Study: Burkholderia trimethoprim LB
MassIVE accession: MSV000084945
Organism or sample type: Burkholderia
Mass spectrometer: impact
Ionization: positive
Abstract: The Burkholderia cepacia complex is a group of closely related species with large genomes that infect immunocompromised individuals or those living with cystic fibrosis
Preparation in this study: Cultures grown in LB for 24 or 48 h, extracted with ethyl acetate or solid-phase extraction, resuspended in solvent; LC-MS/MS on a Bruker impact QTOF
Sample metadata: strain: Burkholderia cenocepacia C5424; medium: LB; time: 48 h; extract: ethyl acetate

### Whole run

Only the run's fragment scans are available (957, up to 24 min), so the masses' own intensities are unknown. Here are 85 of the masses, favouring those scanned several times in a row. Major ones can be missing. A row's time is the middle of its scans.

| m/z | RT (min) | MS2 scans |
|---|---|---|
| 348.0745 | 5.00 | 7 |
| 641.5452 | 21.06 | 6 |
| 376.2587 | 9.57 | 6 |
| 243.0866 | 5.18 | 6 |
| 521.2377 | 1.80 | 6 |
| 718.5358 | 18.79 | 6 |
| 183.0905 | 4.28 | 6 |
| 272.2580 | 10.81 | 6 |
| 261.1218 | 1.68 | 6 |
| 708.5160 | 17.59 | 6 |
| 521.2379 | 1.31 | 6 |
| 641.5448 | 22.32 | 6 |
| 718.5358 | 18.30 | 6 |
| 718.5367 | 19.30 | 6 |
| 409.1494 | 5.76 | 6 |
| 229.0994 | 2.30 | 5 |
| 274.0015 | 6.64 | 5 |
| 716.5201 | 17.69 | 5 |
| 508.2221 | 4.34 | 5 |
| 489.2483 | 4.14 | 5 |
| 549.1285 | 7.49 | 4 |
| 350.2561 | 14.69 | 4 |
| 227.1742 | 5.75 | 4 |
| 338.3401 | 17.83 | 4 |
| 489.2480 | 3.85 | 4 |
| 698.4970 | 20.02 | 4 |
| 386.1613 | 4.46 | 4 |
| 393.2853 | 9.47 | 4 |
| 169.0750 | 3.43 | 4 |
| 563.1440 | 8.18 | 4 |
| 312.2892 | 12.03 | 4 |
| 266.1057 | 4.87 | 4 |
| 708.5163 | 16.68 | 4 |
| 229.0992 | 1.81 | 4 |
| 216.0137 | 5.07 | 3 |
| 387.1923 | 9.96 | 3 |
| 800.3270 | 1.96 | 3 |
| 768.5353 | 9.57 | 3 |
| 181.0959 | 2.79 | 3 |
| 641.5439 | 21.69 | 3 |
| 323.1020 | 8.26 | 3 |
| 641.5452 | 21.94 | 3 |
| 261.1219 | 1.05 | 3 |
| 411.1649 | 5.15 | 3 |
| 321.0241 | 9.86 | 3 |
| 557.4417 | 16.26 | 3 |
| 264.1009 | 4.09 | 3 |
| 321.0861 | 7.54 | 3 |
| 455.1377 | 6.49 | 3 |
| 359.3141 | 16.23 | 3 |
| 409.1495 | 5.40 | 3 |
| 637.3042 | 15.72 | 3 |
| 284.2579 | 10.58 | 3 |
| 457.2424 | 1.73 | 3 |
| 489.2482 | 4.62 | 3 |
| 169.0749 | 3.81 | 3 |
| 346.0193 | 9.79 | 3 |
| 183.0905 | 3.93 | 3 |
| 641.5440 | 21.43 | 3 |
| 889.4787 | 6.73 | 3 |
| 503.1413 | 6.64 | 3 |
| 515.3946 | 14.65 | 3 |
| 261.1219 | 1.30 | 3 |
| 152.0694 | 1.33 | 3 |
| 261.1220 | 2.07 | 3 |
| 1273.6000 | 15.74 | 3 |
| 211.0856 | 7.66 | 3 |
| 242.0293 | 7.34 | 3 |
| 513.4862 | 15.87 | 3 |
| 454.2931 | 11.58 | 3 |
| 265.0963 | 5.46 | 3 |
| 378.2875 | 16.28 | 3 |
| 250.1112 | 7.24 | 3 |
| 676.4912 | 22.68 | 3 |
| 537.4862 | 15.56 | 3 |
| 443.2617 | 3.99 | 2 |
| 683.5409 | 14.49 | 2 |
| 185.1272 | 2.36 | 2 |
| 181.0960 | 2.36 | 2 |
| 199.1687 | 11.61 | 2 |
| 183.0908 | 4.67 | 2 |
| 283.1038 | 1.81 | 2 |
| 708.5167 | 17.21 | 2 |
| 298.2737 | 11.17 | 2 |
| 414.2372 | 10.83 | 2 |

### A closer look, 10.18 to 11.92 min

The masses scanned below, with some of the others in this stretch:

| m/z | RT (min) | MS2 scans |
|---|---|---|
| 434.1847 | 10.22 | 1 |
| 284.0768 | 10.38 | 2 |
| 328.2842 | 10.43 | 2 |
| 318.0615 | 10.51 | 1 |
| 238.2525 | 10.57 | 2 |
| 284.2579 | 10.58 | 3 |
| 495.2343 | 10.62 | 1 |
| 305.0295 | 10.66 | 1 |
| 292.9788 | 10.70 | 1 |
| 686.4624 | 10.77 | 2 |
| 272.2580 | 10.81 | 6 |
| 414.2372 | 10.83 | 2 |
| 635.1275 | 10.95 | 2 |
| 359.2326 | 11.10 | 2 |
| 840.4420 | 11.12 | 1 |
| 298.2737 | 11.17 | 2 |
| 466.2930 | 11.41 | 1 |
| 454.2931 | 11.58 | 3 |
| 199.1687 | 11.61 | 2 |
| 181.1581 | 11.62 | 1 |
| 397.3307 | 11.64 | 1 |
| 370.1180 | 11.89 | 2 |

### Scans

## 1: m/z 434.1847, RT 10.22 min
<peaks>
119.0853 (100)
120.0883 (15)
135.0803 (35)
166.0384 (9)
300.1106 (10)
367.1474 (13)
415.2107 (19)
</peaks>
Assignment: By mass alone: 119.0853 C9H11+.

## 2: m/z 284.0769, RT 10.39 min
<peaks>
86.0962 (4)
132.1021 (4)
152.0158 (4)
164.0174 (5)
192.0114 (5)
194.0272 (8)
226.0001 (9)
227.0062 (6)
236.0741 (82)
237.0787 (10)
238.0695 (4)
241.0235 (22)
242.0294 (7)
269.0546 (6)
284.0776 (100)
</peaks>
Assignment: C13H18NO2S2+; most likely C13H17NO2S2 as [M+H]+. No structure assigned. (p = 0.85).
Fragment ions:
- 86.0962 = C5H12N+
- 132.1021 = C6H14NO2+
- 152.0158 = C7H6NOS+
- 192.0114 = C9H6NO2S+
- 194.0272 = C9H8NO2S+
- 226.0001 = C9H8NO2S2+
- 236.0741 = C12H14NO2S+
- 238.0695 = C12H16NS2+
- 241.0235 = C10H11NO2S2+•
- 284.0776 = C13H18NO2S2+ (precursor)

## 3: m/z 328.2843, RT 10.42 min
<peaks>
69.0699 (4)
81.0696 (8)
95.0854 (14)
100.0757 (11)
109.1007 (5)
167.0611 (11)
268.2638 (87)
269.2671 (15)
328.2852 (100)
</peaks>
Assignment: Composition C19H38NO3+; not identified further. (p = 1.00).
Fragment ions:
- 69.0699 = C5H9+
- 81.0696 = C6H9+
- 95.0854 = C7H11+
- 100.0757 = C5H10NO+
- 109.1007 = C8H13+
- 268.2638 = C17H34NO+
- 328.2852 = C19H38NO3+ (precursor)

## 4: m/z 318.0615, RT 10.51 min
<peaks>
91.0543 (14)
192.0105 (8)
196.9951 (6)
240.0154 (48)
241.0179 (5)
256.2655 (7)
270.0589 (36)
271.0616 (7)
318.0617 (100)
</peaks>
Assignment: Mass differences fit CH4S to 270.0589, C6H6 to 240.0154. By mass alone: 91.0543 C7H7+. Possible markers: 91.0543 (benzyl or tropylium). Formula candidates: C16H16NO2S2+, score 0.34; C12H16NO7S+, score 0.19.

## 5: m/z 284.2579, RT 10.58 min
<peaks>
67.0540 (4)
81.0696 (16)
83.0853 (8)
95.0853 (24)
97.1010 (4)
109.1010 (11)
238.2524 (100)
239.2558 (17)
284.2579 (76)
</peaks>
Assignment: C17H34NO2+; most likely C17H33NO2 as [M+H]+. No structure assigned. (p = 0.96).
Candidates for C17H33NO2 [M+H]+, with the chance of each:
- CCCCCCCCCCCC1CCCC(C(=O)O)N1 (in silico), p=9%
- CCCCCCC=CCCCCCCCC(N)C(=O)O (in silico), p=8%
- 5-dodecylpyrrolidine-2-carboxylic acid, CCCCCCCCCCCCC1CCC(C(=O)O)N1, p=8%
- not listed, p=75%
Fragment ions:
- 67.0540 = C5H7+
- 81.0696 = C6H9+
- 83.0853 = C6H11+
- 95.0853 = C7H11+
- 97.1010 = C7H13+
- 109.1010 = C8H13+
- 238.2524 = C16H32N+
- 284.2579 = C17H34NO2+ (precursor)

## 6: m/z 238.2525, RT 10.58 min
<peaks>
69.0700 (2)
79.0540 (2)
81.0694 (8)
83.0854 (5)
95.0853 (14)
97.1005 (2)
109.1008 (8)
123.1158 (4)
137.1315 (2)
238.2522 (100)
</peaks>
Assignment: Composition C16H32N+; not identified further. (p = 1.00).
Fragment ions:
- 69.0700 = C5H9+
- 79.0540 = C6H7+
- 81.0694 = C6H9+
- 83.0854 = C6H11+
- 95.0853 = C7H11+
- 97.1005 = C7H13+
- 109.1008 = C8H13+
- 123.1158 = C9H15+
- 137.1315 = C10H17+
- 238.2522 = C16H32N+ (precursor)

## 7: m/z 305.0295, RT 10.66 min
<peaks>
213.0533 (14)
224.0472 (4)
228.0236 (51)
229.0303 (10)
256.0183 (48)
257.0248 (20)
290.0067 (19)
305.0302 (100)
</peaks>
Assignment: Formula candidates: C15H13O3S2+, score 0.43.

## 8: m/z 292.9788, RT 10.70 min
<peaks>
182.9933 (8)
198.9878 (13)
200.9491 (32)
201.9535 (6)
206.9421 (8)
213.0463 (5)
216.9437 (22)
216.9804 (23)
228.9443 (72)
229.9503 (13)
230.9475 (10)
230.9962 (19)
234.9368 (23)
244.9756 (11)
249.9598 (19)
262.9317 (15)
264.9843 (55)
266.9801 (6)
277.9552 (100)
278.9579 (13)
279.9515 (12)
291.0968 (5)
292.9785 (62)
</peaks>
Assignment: Reads as inorganic or metal-containing ion. (p = 0.80)

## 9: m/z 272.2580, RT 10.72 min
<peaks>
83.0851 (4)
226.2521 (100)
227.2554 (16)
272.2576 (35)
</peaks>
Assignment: Tentatively 2-aminohexadecanoic acid, CCCCCCCCCCCCCCC(N)C(=O)O or a related isomer (C16H33NO2, [M+H]+). (p = 0.53). Class: Carboxylic acids and derivatives.
Fragment ions:
- 83.0851 = C6H11+
- 226.2521 = C15H32N+
- 272.2576 = C16H34NO2+ (precursor)

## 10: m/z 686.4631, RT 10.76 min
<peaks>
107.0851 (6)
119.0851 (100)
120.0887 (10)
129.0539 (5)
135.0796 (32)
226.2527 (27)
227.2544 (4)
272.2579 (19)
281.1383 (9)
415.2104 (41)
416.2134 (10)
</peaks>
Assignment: By mass alone: 119.0851 C9H11+, 107.0851 C8H11+.

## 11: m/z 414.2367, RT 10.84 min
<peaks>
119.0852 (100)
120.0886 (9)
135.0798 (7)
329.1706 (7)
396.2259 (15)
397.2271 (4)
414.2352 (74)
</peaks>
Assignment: Mass differences fit H2O to 396.2259. Formula candidates: C23H32N3O4+, score 0.76. Top candidate: [M+H]+ of C23H31N3O4. If C23H32N3O4+: assigned ions: 396.2259 C23H30N3O3+, 135.0798 C9H11O+, 119.0852 C9H11+.

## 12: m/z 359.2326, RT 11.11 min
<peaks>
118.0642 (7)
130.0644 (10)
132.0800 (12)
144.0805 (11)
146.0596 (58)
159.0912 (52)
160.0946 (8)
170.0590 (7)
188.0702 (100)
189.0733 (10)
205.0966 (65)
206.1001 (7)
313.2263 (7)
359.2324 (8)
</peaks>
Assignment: C21H30N2O3, seen as [M+H]+. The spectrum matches C10:0 N-Acyl Tryptophan, CCCCCCCCCC(=O)NC(Cc1c[nH]c2ccccc12)C(=O)O (MSI level 2).
Fragment ions:
- 118.0642 = C8H8N+
- 130.0644 = C9H8N+ indolylmethyl (quinolinium)
- 132.0800 = C9H10N+
- 144.0805 = C10H10N+
- 146.0596 = C9H8NO+
- 159.0912 = C10H11N2+ tryptophan immonium
- 170.0590 = C11H8NO+
- 188.0702 = C11H10NO2+
- 205.0966 = C11H13N2O2+
- 313.2263 = C20H29N2O+
- 359.2324 = C21H31N2O3+ (precursor)

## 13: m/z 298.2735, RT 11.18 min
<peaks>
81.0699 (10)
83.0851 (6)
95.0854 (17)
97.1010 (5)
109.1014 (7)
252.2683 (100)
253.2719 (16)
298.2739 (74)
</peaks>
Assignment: C18H36NO2+; most likely C18H35NO2 as [M+H]+. No structure assigned. (p = 0.95).
Candidates for C18H35NO2 [M+H]+, with the chance of each:
- 2-aminooctadec-9-enoic acid, CCCCCCCCC=CCCCCCCC(N)C(=O)O, p=41%
- 6-dodecylpiperidine-2-carboxylic acid, CCCCCCCCCCCCC1CCCC(C(=O)O)N1, p=6%
- not listed, p=53%
Fragment ions:
- 81.0699 = C6H9+
- 83.0851 = C6H11+
- 95.0854 = C7H11+
- 97.1010 = C7H13+
- 109.1014 = C8H13+
- 252.2683 = C17H34N+
- 298.2739 = C18H36NO2+ (precursor)

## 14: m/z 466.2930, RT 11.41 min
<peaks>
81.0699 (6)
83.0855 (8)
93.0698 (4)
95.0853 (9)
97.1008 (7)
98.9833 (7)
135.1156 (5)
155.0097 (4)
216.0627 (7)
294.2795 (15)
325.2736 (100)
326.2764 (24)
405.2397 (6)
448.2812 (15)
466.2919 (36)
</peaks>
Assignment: lysophosphatidylethanolamine; LPE 17:1; C22H44NO7P; [M+H]+.
Fragment ions:
- 81.0699 = C6H9+
- 83.0855 = C6H11+
- 93.0698 = C7H9+
- 95.0853 = C7H11+
- 97.1008 = C7H13+
- 98.9833 = H4O4P+
- 135.1156 = C10H15+
- 155.0097 = C3H8O5P+
- 216.0627 = C5H15NO6P+
- 294.2795 = C19H36NO+
- 325.2736 = C20H37O3+
- 405.2397 = C20H38O6P+
- 448.2812 = C22H43NO6P+
- 466.2919 = C22H45NO7P+ (precursor)

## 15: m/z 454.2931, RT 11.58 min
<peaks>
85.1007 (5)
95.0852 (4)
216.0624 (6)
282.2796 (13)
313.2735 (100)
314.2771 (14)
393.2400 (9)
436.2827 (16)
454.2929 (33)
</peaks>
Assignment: Level 3: LPE 16:0 | C21H44NO7P | [M+H]+. The spectrum gives chain length, not branching or attachment site.
Fragment ions:
- 85.1007 = C6H13+
- 95.0852 = C7H11+
- 216.0624 = C5H15NO6P+
- 282.2796 = C18H36NO+
- 313.2735 = C19H37O3+
- 393.2400 = C19H38O6P+
- 436.2827 = C21H43NO6P+
- 454.2929 = C21H45NO7P+ (precursor)

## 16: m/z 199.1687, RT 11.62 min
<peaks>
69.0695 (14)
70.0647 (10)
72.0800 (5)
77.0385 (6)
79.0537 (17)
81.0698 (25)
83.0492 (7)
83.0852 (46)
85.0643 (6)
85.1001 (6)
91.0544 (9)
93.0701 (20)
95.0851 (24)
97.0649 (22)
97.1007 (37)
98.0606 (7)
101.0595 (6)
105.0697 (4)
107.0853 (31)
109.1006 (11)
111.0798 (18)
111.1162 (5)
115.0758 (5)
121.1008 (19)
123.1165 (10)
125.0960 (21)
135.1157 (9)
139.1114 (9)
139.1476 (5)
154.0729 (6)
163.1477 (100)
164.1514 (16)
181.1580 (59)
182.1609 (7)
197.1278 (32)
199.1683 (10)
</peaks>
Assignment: Composition C12H23O2+; not identified further. (p = 1.00). Class: Lactones.
Fragment ions:
- 69.0695 = C5H9+
- 77.0385 = C6H5+
- 79.0537 = C6H7+
- 81.0698 = C6H9+
- 83.0492 = C5H7O+
- 83.0852 = C6H11+
- 85.0643 = C5H9O+
- 85.1001 = C6H13+
- 91.0544 = C7H7+
- 93.0701 = C7H9+
- 95.0851 = C7H11+
- 97.0649 = C6H9O+
- 97.1007 = C7H13+
- 101.0595 = C5H9O2+
- 105.0697 = C8H9+
- 107.0853 = C8H11+
- 109.1006 = C8H13+
- 111.0798 = C7H11O+
- 111.1162 = C8H15+
- 115.0758 = C6H11O2+
- 121.1008 = C9H13+
- 123.1165 = C9H15+
- 125.0960 = C8H13O+
- 135.1157 = C10H15+
- 139.1114 = C9H15O+
- 139.1476 = C10H19+
- 163.1477 = C12H19+
- 181.1580 = C12H21O+
- 199.1683 = C12H23O2+ (precursor)

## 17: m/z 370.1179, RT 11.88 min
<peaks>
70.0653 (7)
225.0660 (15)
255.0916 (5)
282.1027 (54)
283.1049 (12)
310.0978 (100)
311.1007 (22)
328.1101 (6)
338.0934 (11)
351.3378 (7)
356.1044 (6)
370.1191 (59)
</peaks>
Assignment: Composition C22H16N3O3+; not identified further.

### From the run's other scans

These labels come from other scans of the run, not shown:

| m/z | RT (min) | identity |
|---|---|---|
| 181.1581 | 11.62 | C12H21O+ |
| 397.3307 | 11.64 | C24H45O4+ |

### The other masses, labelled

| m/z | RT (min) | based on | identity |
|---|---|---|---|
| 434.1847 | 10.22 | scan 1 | unlabelled |
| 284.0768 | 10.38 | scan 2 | probably C13H17NO2S2 [M+H]+ |
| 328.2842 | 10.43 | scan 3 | C19H38NO3+ |
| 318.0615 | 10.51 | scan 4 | unlabelled |
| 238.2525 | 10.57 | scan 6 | C16H32N+ |
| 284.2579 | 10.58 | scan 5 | probably C17H33NO2 [M+H]+ |
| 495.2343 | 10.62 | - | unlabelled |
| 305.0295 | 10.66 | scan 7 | unlabelled |
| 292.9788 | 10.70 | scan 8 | probably an inorganic or metal-containing ion |
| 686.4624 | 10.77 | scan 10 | unlabelled |
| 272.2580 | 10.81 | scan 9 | tentatively 2-aminohexadecanoic acid or an isomer, C16H33NO2 [M+H]+ |
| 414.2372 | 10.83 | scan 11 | unlabelled |
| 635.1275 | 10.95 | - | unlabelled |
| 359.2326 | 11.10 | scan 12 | putatively C10:0 N-Acyl Tryptophan, C21H30N2O3 [M+H]+ |
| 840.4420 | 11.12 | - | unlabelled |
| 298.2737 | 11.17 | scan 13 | probably C18H35NO2 [M+H]+ |
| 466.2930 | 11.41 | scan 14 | LPE 17:1, C22H44NO7P [M+H]+ |
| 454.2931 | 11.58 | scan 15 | LPE 16:0, C21H44NO7P [M+H]+ |
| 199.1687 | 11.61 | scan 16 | C12H23O2+ |
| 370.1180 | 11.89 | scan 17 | probably C22H16N3O3+ |